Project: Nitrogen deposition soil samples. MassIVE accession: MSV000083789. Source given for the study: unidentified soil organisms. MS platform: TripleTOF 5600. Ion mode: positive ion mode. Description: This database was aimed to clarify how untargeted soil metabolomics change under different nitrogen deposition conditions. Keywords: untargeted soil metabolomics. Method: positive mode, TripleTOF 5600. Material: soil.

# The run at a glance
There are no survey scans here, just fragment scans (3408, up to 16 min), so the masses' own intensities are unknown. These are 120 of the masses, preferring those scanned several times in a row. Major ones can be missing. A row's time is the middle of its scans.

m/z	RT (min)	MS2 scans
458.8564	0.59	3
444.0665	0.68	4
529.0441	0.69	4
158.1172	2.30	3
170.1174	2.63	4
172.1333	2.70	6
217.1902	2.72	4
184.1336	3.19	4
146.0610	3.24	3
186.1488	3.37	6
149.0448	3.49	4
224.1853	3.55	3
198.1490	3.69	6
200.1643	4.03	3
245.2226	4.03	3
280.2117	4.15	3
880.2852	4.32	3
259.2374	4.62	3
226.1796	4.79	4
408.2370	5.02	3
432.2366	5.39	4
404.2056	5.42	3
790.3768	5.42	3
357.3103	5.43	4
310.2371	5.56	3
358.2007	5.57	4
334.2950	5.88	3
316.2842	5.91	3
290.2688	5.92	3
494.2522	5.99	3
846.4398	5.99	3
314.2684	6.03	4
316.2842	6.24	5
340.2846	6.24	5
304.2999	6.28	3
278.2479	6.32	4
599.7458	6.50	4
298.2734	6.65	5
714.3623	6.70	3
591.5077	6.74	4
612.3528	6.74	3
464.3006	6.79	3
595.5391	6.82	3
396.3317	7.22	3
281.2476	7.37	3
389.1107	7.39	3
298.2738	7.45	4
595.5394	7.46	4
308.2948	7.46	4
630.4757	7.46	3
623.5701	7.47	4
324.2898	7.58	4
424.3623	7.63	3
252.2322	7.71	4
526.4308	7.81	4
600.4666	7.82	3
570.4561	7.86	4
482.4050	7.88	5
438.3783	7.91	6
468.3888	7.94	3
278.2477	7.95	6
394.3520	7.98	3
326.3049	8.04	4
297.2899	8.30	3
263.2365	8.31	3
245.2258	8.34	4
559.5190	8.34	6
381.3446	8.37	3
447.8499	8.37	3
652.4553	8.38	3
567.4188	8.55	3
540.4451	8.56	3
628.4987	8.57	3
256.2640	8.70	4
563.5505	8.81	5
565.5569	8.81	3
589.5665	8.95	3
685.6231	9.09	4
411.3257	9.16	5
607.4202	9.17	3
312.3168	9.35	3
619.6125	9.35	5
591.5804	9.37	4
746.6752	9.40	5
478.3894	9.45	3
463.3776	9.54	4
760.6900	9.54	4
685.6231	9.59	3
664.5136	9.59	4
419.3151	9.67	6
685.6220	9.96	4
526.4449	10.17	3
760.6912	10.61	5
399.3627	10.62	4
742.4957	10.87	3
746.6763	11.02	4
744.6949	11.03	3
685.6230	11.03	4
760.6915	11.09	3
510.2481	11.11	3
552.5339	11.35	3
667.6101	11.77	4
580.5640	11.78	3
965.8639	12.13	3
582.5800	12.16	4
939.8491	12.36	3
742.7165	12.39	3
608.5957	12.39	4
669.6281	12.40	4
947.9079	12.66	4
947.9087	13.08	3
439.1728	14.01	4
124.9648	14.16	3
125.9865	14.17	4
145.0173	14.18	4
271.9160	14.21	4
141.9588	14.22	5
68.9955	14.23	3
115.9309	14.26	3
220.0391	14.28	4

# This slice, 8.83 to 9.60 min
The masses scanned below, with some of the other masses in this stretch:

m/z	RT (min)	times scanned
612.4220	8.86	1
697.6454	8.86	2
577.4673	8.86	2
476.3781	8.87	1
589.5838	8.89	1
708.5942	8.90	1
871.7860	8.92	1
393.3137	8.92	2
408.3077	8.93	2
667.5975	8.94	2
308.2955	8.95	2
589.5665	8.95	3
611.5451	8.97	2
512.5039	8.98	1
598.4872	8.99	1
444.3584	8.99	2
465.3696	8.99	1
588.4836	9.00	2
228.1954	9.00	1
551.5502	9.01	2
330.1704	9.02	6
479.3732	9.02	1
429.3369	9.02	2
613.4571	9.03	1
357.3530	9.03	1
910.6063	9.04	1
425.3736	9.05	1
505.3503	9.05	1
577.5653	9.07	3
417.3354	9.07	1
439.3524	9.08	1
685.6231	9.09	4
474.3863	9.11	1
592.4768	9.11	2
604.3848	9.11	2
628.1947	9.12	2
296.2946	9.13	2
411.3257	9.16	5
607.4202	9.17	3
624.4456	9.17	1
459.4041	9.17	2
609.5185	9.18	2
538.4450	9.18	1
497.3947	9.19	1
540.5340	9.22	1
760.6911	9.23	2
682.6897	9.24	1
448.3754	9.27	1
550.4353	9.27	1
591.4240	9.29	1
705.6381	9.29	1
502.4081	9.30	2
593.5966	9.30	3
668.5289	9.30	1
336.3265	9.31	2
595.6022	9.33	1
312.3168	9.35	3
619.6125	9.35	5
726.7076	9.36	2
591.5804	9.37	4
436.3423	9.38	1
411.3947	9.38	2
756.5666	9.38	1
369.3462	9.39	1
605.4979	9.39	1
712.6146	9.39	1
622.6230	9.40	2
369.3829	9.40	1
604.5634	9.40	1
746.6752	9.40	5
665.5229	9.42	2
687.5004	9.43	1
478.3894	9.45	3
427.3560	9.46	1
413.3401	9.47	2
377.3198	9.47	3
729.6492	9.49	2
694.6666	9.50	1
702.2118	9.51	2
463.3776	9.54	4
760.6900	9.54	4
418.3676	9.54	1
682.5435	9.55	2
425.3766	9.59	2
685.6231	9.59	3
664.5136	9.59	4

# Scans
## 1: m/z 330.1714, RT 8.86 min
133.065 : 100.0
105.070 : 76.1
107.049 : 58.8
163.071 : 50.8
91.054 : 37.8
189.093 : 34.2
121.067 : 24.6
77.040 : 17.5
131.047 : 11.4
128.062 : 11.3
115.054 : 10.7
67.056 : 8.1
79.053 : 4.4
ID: [M+NH4]+ of C19H20O4; a weak lead is c1cc(OCC2CO2)ccc1Cc1ccc(OCC2CO2)cc1 or something close to it. Likely class: Benzene and substituted derivatives.
Structure candidates for C19H20O4 [M+NH4]+, most likely first: c1cc(OCC2CO2)ccc1Cc1ccc(OCC2CO2)cc1 (0.29); c1ccc(OCC2CO2)c(Cc2ccccc2OCC2CO2)c1 (0.12); c1ccc(OCC2CO2)c(Cc2ccc(OCC3CO3)cc2)c1 (0.07); none of these (0.52)
Peak assignments: 77.040 C6H5+; 91.054 C7H7+; 105.070 C8H9+; 107.049 C7H7O+; 115.054 C9H7+; 128.062 C10H8+•; 133.065 C9H9O+

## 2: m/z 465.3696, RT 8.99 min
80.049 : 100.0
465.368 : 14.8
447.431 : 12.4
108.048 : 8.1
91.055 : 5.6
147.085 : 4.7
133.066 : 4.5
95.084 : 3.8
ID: Low-mass fragments fit 91.055 C7H7+, 80.049 C5H6N+. Ranked ion formulas (unconfirmed): C27H49N2O4+, score 0.14. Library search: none.

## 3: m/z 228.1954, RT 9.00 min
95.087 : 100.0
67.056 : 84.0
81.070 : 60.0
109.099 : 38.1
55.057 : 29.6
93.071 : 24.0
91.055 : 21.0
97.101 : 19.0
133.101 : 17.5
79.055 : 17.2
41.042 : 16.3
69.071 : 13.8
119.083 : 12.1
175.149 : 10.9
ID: The ion is C13H26NO2+. Likely class: Fatty Acyls. A better scan would help confirm this.
Peak assignments: 79.055 C6H7+; 81.070 C6H9+; 91.055 C7H7+; 95.087 C7H11+; 97.101 C7H13+; 133.101 C10H13+; 175.149 C13H19+ (loss of 2 H2O + NH3)

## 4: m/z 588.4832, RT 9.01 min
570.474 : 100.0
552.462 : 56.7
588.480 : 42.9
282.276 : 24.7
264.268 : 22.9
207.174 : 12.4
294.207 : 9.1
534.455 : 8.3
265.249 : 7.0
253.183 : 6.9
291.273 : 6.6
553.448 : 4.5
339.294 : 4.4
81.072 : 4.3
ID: Ion C33H66NO7+, likely [M+H]+ of C33H65NO7; structure open.
Peak assignments: 207.174 C14H23O+; 264.268 C18H34N+; 294.207 C17H28NO3+; 534.455 C33H60NO4+ (loss of 3 H2O); 552.462 C33H62NO5+ (loss of 2 H2O); 553.448 C33H61O6+ (loss of H2O + NH3); 570.474 C33H64NO6+ (loss of H2O); 588.480 C33H66NO7+ precursor

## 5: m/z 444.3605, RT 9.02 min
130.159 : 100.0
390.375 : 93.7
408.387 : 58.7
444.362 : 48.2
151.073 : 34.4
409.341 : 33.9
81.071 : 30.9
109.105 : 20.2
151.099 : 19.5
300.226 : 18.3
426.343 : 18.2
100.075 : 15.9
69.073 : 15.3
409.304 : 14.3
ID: Low-mass fragments fit 130.159 C8H20N+, 81.071 C6H9+. No formula scored well. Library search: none.

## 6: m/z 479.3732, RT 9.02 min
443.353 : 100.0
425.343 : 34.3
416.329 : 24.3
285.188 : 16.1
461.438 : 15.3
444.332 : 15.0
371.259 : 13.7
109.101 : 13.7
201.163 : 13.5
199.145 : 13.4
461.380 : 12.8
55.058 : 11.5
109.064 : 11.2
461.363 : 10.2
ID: Ion C29H51O5+, likely [M+H]+ of C29H50O5; structure open. Likely class: Steroids and steroid derivatives.
Peak assignments: 109.101 C8H13+; 201.163 C15H21+; 416.329 C27H44O3+•; 425.343 C29H45O2+ (loss of 3 H2O); 443.353 C29H47O3+ (loss of 2 H2O); 461.363 C29H49O4+ (loss of H2O)

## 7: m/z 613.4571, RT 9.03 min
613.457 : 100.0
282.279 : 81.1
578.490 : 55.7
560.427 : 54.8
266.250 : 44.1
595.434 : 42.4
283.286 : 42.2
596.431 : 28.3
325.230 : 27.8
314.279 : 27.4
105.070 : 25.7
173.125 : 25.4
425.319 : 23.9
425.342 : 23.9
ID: Losses from the precursor: NH3 to 596.431. Low-mass fragments fit 105.070 C8H9+. No formula scored well. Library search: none.

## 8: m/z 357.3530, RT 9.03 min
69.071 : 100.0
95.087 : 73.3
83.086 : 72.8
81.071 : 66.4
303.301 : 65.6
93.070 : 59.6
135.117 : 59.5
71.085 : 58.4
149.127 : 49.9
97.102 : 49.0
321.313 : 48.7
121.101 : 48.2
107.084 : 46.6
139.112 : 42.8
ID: Low-mass fragments fit 135.117 C10H15+, 121.101 C9H13+, 97.102 C7H13+, 95.087 C7H11+, 93.070 C7H9+, 83.086 C6H11+, 81.071 C6H9+, 71.085 C5H11+. No formula scored well. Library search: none.

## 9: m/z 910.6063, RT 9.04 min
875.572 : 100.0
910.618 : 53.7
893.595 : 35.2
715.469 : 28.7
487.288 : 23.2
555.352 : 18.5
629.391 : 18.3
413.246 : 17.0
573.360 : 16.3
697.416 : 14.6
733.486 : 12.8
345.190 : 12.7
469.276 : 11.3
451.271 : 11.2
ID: Losses from the precursor: H2O + NH3 to 875.572. No formula scored well. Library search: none.

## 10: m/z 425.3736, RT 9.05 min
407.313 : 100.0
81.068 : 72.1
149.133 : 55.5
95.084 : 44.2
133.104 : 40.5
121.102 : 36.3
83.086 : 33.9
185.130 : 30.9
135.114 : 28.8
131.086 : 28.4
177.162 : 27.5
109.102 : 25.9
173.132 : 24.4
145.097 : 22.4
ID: Low-mass fragments fit 149.133 C11H17+, 145.097 C6H13N2O2+, 131.086 C10H11+, 121.102 C9H13+, 109.102 C8H13+, 83.086 C6H11+. No formula scored well. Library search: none.

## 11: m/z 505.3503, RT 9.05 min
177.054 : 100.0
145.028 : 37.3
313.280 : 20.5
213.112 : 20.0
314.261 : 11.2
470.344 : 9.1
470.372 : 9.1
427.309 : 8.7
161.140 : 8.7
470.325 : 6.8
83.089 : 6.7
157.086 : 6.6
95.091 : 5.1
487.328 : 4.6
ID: Ion C30H49O6+, likely [M+H]+ of C30H48O6; structure open. Likely class: Cinnamic acids and derivatives.
Structure candidates for C30H48O6 [M+H]+, most likely first: COc1cc(C=CC(=O)OCCCCCCCCCCCCCCCCCCCC(=O)O)ccc1O (in silico) (0.14); none of these (0.86)
Peak assignments: 145.028 C9H5O2+; 157.086 C8H13O3+; 177.054 C10H9O3+; 213.112 C11H17O4+; 314.261 C22H34O+•

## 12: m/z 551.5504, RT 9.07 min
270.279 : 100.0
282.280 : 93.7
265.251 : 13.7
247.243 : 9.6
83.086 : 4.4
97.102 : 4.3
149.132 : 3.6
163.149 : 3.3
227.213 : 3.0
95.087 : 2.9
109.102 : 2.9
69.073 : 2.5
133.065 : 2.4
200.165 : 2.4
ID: The ion is C35H71N2O2+.
Peak assignments: 83.086 C6H11+; 97.102 C7H13+; 247.243 C18H31+; 270.279 C17H36NO+; 282.280 C18H36NO+

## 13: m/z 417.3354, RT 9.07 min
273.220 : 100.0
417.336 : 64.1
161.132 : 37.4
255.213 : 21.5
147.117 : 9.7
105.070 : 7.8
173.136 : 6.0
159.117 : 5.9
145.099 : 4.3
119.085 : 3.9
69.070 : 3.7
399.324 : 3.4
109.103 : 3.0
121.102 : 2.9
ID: C27H44O3, seen as [M+H]+. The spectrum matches Tigogenin, CC1CCC2(OC1)OC1CC3C4CCC5CC(O)CCC5(C)C4CCC3(C)C1C2C (MSI level 2). (Lipids and lipid-like molecules > Prenol lipids).
Peak assignments: 69.070 C5H9+; 105.070 C8H9+; 121.102 C9H13+; 147.117 C11H15+; 159.117 C12H15+; 161.132 C12H17+; 255.213 C19H27+; 273.220 C19H29O+; 417.336 C27H45O3+ precursor

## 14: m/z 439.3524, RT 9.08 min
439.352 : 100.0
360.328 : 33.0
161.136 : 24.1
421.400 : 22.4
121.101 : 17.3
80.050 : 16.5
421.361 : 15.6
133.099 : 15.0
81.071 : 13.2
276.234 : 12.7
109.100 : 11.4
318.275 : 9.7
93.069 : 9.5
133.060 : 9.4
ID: Low-mass fragments fit 121.101 C9H13+, 81.071 C6H9+, 80.050 C5H6N+. No formula scored well. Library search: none.

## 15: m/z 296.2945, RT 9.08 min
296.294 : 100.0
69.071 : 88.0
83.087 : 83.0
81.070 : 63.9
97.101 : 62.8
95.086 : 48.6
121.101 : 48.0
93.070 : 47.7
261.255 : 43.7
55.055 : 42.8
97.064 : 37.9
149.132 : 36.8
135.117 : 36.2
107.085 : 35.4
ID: The ion is C19H38NO+. Likely class: Fatty Acyls.
Peak assignments: 55.055 C4H7+; 69.071 C5H9+; 81.070 C6H9+; 83.087 C6H11+; 93.070 C7H9+; 95.086 C7H11+; 97.064 C6H9O+; 97.101 C7H13+; 107.085 C8H11+; 121.101 C9H13+; 135.117 C10H15+; 149.132 C11H17+; 296.294 C19H38NO+ precursor

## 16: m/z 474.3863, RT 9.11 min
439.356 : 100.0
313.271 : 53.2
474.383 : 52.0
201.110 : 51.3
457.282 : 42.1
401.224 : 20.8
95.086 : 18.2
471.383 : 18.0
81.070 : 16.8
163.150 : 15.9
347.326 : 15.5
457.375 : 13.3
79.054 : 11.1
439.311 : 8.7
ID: Low-mass fragments fit 95.086 C7H11+, 81.070 C6H9+, 79.054 C6H7+. No formula scored well. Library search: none.

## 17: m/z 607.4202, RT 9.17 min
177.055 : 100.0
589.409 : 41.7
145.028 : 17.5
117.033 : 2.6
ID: Ion C35H59O8+, likely [M+H]+ of C35H58O8; structure open. Likely class: Cinnamic acids and derivatives.
Structure candidates for C35H58O8 [M+H]+, most likely first: COc1cc(C=CC(=O)OCC(O)COC(=O)CCCCCCCCCCCCCCCCCCCCCO)ccc1O (in silico) (0.13); COc1cc(C=CC(=O)OCCCCCCCCCCCCCCCCCCCCCC(=O)OCC(O)CO)ccc1O (in silico) (0.09); none of these (0.78)
Peak assignments: 145.028 C9H5O2+; 177.055 C10H9O3+; 589.409 C35H57O7+ (loss of H2O)

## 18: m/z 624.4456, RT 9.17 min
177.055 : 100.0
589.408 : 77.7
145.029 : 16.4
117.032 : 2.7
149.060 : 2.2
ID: Elutes with scan 17, and together they fit one molecule, C35H58O8, as [M+H]+ there and [M+NH4]+ here. That would make the ion C35H62NO8+.
Structure candidates for C35H58O8 [M+NH4]+, most likely first: COc1cc(C=CC(=O)OCC(O)COC(=O)CCCCCCCCCCCCCCCCCCCCCO)ccc1O (in silico) (0.11); COc1cc(C=CC(=O)OCCCCCCCCCCCCCCCCCCCCCC(=O)OCC(O)CO)ccc1O (in silico) (0.05); none of these (0.84)
Peak assignments: 145.029 C9H5O2+; 177.055 C10H9O3+; 589.408 C35H57O7+ (loss of H2O + NH3)

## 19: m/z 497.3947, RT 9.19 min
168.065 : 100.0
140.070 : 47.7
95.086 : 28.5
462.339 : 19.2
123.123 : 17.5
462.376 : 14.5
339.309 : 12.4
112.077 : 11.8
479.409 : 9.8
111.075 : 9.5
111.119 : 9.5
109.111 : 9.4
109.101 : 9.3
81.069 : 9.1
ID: Best ion formula, uncertain: C28H53N2O5+.
Peak assignments: 95.086 C7H11+; 109.101 C8H13+; 140.070 C7H10NO2+; 168.065 C8H10NO3+

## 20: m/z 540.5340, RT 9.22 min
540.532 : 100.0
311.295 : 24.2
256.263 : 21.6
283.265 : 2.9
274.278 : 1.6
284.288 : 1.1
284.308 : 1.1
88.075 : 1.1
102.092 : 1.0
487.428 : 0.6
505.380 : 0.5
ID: The ion is C34H70NO3+.
Peak assignments: 88.075 C4H10NO+; 102.092 C5H12NO+; 256.263 C16H34NO+; 283.265 C18H35O2+; 311.295 C20H39O2+; 540.532 C34H70NO3+ precursor

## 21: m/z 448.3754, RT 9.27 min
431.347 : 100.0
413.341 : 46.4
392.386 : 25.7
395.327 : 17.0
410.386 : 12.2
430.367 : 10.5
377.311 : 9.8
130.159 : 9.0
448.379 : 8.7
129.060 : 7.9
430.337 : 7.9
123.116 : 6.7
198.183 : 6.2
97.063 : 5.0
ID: Best ion formula, uncertain: C26H51NNaO3+. Another ion of the same compound would help confirm this.

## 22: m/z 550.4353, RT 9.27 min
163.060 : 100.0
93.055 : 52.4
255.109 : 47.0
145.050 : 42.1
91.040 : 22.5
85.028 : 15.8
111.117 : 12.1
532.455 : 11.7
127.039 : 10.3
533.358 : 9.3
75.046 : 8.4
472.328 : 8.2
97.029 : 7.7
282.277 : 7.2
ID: Ion C29H60NO8+, likely [M+NH4]+ of C29H56O8; structure open.
Structure candidates for C29H56O8 [M+NH4]+, most likely first: CC(=CCOCC(O)COC1OC(CO)C(O)C(O)C1O)CCCC(C)CCCC(C)CCCC(C)C (in silico) (0.16); CC(=CCOCC(CO)OC1OC(CO)C(O)C(O)C1O)CCCC(C)CCCC(C)CCCC(C)C (in silico) (0.04); none of these (0.80)
Peak assignments: 85.028 C4H5O2+; 91.040 C3H7O3+; 93.055 C3H9O3+; 97.029 C5H5O2+; 111.117 C8H15+; 127.039 C6H7O3+; 145.050 C6H9O4+; 163.060 C6H11O5+; 255.109 C9H19O8+

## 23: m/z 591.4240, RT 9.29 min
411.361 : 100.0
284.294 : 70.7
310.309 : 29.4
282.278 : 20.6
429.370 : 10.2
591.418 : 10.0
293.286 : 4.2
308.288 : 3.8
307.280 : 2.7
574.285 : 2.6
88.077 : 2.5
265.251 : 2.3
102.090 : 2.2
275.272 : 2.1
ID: Losses from the precursor: C6H10O5 to 429.370, C6H12O6 to 411.361. No formula scored well. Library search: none.

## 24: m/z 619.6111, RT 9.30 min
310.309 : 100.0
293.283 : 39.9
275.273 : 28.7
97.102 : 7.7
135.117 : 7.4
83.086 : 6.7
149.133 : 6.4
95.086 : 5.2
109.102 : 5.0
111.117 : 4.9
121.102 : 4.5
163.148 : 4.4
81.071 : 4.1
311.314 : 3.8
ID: The ion is C40H79N2O2+.
Peak assignments: 81.071 C6H9+; 83.086 C6H11+; 95.086 C7H11+; 97.102 C7H13+; 109.102 C8H13+; 111.117 C8H15+; 121.102 C9H13+; 135.117 C10H15+; 149.133 C11H17+; 163.148 C12H19+; 275.273 C20H35+; 293.283 C20H37O+; 310.309 C20H40NO+

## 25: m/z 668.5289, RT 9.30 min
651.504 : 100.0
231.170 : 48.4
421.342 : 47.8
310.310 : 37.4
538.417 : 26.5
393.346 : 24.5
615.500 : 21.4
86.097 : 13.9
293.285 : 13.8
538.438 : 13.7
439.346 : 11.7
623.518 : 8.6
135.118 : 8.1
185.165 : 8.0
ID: Ion C36H70N5O6+, likely [M+NH4]+ of C36H66N4O6; structure open.
Peak assignments: 86.097 C5H12N+; 185.165 C10H21N2O+; 231.170 C11H23N2O3+; 293.285 C20H37O+; 421.342 C25H45N2O3+; 538.417 C34H54N2O3+•; 538.438 C34H56N3O2+; 651.504 C36H67N4O6+ (loss of NH3)

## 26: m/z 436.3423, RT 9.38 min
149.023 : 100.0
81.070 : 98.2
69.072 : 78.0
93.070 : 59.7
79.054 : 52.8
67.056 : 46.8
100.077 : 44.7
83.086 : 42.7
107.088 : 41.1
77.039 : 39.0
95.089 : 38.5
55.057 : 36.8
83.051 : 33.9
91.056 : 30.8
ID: Best ion formula, uncertain: C26H46NO4+.
Peak assignments: 77.039 C6H5+; 79.054 C6H7+; 81.070 C6H9+; 83.086 C6H11+; 93.070 C7H9+; 100.077 C5H10NO+; 149.023 C8H5O3+

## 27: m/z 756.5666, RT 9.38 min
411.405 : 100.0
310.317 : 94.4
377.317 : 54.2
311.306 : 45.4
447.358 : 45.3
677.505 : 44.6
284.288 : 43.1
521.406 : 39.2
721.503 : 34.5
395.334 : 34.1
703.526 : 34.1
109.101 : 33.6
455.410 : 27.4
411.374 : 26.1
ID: Low-mass fragments fit 109.101 C8H13+. No formula scored well. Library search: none.

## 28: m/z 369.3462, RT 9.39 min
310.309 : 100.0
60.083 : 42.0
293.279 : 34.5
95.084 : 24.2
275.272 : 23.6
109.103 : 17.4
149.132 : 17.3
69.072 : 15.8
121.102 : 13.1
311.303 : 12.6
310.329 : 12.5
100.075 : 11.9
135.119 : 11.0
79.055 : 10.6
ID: Low-mass fragments fit 149.132 C11H17+, 121.102 C9H13+, 79.055 C6H7+. No formula scored well. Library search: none.

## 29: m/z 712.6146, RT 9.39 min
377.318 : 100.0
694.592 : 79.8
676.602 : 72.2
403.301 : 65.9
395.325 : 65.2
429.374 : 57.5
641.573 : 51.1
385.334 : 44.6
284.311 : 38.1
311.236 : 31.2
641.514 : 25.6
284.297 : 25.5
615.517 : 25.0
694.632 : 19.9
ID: No formula scored well. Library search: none.

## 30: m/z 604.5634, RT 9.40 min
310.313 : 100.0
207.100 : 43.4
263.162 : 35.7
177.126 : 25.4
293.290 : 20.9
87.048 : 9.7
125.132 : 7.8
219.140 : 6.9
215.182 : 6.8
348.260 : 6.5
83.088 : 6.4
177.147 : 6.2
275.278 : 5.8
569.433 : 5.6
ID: Low-mass fragments fit 125.132 C9H17+. No formula scored well. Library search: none.

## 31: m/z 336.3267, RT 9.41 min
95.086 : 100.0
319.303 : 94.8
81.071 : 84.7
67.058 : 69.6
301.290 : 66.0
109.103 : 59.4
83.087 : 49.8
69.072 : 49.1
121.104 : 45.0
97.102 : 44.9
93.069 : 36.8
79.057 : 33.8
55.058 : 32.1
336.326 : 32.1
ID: The ion is C22H42NO+. A better scan would help confirm this.

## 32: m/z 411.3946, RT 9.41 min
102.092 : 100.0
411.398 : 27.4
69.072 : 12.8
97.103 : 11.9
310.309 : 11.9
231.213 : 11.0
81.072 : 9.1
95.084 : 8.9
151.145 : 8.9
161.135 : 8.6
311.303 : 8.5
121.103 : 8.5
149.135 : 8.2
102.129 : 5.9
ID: The ion is C25H51N2O2+. A better scan would help confirm this.
Peak assignments: 102.092 C5H12NO+; 102.129 C6H16N+; 310.309 C20H40NO+; 411.398 C25H51N2O2+ precursor

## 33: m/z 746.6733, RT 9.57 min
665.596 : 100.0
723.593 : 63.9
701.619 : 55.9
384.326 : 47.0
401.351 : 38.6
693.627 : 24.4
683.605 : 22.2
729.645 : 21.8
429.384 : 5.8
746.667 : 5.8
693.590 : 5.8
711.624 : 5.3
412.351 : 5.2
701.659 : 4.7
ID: Losses from the precursor: NH3 to 729.645, C2H7N to 701.619. No formula scored well. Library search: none.

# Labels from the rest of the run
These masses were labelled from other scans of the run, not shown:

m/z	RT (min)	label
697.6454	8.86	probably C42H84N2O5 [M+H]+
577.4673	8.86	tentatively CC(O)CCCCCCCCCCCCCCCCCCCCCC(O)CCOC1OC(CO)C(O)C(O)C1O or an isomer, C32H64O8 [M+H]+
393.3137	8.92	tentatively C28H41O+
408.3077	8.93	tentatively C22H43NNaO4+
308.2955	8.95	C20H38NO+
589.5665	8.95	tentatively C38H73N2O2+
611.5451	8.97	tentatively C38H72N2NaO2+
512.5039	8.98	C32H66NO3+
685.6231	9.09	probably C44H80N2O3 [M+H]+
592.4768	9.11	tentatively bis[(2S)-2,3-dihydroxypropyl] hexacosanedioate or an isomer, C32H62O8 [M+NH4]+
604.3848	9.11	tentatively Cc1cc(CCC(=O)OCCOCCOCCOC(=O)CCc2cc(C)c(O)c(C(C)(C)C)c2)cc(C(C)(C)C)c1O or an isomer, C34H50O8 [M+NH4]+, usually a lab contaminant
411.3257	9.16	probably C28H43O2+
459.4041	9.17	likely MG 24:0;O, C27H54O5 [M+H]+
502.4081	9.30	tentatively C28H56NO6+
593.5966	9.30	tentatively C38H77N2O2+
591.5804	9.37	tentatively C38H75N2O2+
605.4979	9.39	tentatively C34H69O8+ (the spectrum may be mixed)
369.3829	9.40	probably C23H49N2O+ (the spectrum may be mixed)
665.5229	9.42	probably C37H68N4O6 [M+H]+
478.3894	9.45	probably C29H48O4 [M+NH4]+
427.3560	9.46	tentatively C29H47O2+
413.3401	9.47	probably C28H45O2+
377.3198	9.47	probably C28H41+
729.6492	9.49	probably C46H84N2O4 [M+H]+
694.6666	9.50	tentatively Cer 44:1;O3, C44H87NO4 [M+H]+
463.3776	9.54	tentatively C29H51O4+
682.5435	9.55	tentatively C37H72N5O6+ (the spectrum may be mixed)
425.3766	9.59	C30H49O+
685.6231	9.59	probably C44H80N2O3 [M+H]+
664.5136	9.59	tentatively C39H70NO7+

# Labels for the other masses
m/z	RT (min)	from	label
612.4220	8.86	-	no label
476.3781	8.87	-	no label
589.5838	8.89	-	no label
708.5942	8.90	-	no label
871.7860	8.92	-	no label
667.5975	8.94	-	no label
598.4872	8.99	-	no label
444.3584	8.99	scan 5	no label
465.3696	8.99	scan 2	no label
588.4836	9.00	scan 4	probably C33H65NO7 [M+H]+
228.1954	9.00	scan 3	probably C13H26NO2+
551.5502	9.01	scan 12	C35H71N2O2+
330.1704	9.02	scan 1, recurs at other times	tentatively c1cc(OCC2CO2)ccc1Cc1ccc(OCC2CO2)cc1 or an isomer, C19H20O4 [M+NH4]+, usually a lab contaminant (perhaps background, or a peak's tail)
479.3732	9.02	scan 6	probably C29H50O5 [M+H]+
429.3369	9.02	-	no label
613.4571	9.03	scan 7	no label
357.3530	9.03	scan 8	no label
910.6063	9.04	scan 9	no label
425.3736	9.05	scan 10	no label
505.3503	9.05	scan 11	probably C30H48O6 [M+H]+
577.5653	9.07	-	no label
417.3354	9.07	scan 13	putatively Tigogenin, C27H44O3 [M+H]+
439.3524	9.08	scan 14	no label
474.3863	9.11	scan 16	no label
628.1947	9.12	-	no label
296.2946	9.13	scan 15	C19H38NO+
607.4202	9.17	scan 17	probably C35H58O8 [M+H]+
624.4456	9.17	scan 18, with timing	probably [M+NH4]+ of the molecule that gives 607.4202 (C35H58O8)
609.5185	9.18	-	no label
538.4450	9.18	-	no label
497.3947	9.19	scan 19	tentatively C28H53N2O5+
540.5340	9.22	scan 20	C34H70NO3+
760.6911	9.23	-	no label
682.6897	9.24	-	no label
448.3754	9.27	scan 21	tentatively C26H51NNaO3+
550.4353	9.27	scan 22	probably C29H56O8 [M+NH4]+
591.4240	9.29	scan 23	no label
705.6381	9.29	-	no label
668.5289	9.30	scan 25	probably C36H66N4O6 [M+NH4]+
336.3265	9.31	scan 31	probably C22H42NO+
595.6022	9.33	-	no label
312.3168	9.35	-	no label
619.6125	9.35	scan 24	C40H79N2O2+
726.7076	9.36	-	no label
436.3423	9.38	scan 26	tentatively C26H46NO4+
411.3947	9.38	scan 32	probably C25H51N2O2+
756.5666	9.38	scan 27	no label
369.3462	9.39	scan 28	no label
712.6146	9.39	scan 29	no label
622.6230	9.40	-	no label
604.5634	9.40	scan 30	no label
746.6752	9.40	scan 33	no label
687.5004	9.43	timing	probably [M+Na]+ of the molecule that gives 665.5229 (C37H68N4O6)
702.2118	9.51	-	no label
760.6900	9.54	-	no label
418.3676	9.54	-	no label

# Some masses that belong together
- At 9.17 min, 2 masses probably come from one molecule, C35H58O8: 607.4202 [M+H]+ and 624.4456 [M+NH4]+.
- At 9.42 min, 2 masses probably come from one molecule, C37H68N4O6: 665.5229 [M+H]+ and 687.5004 [M+Na]+.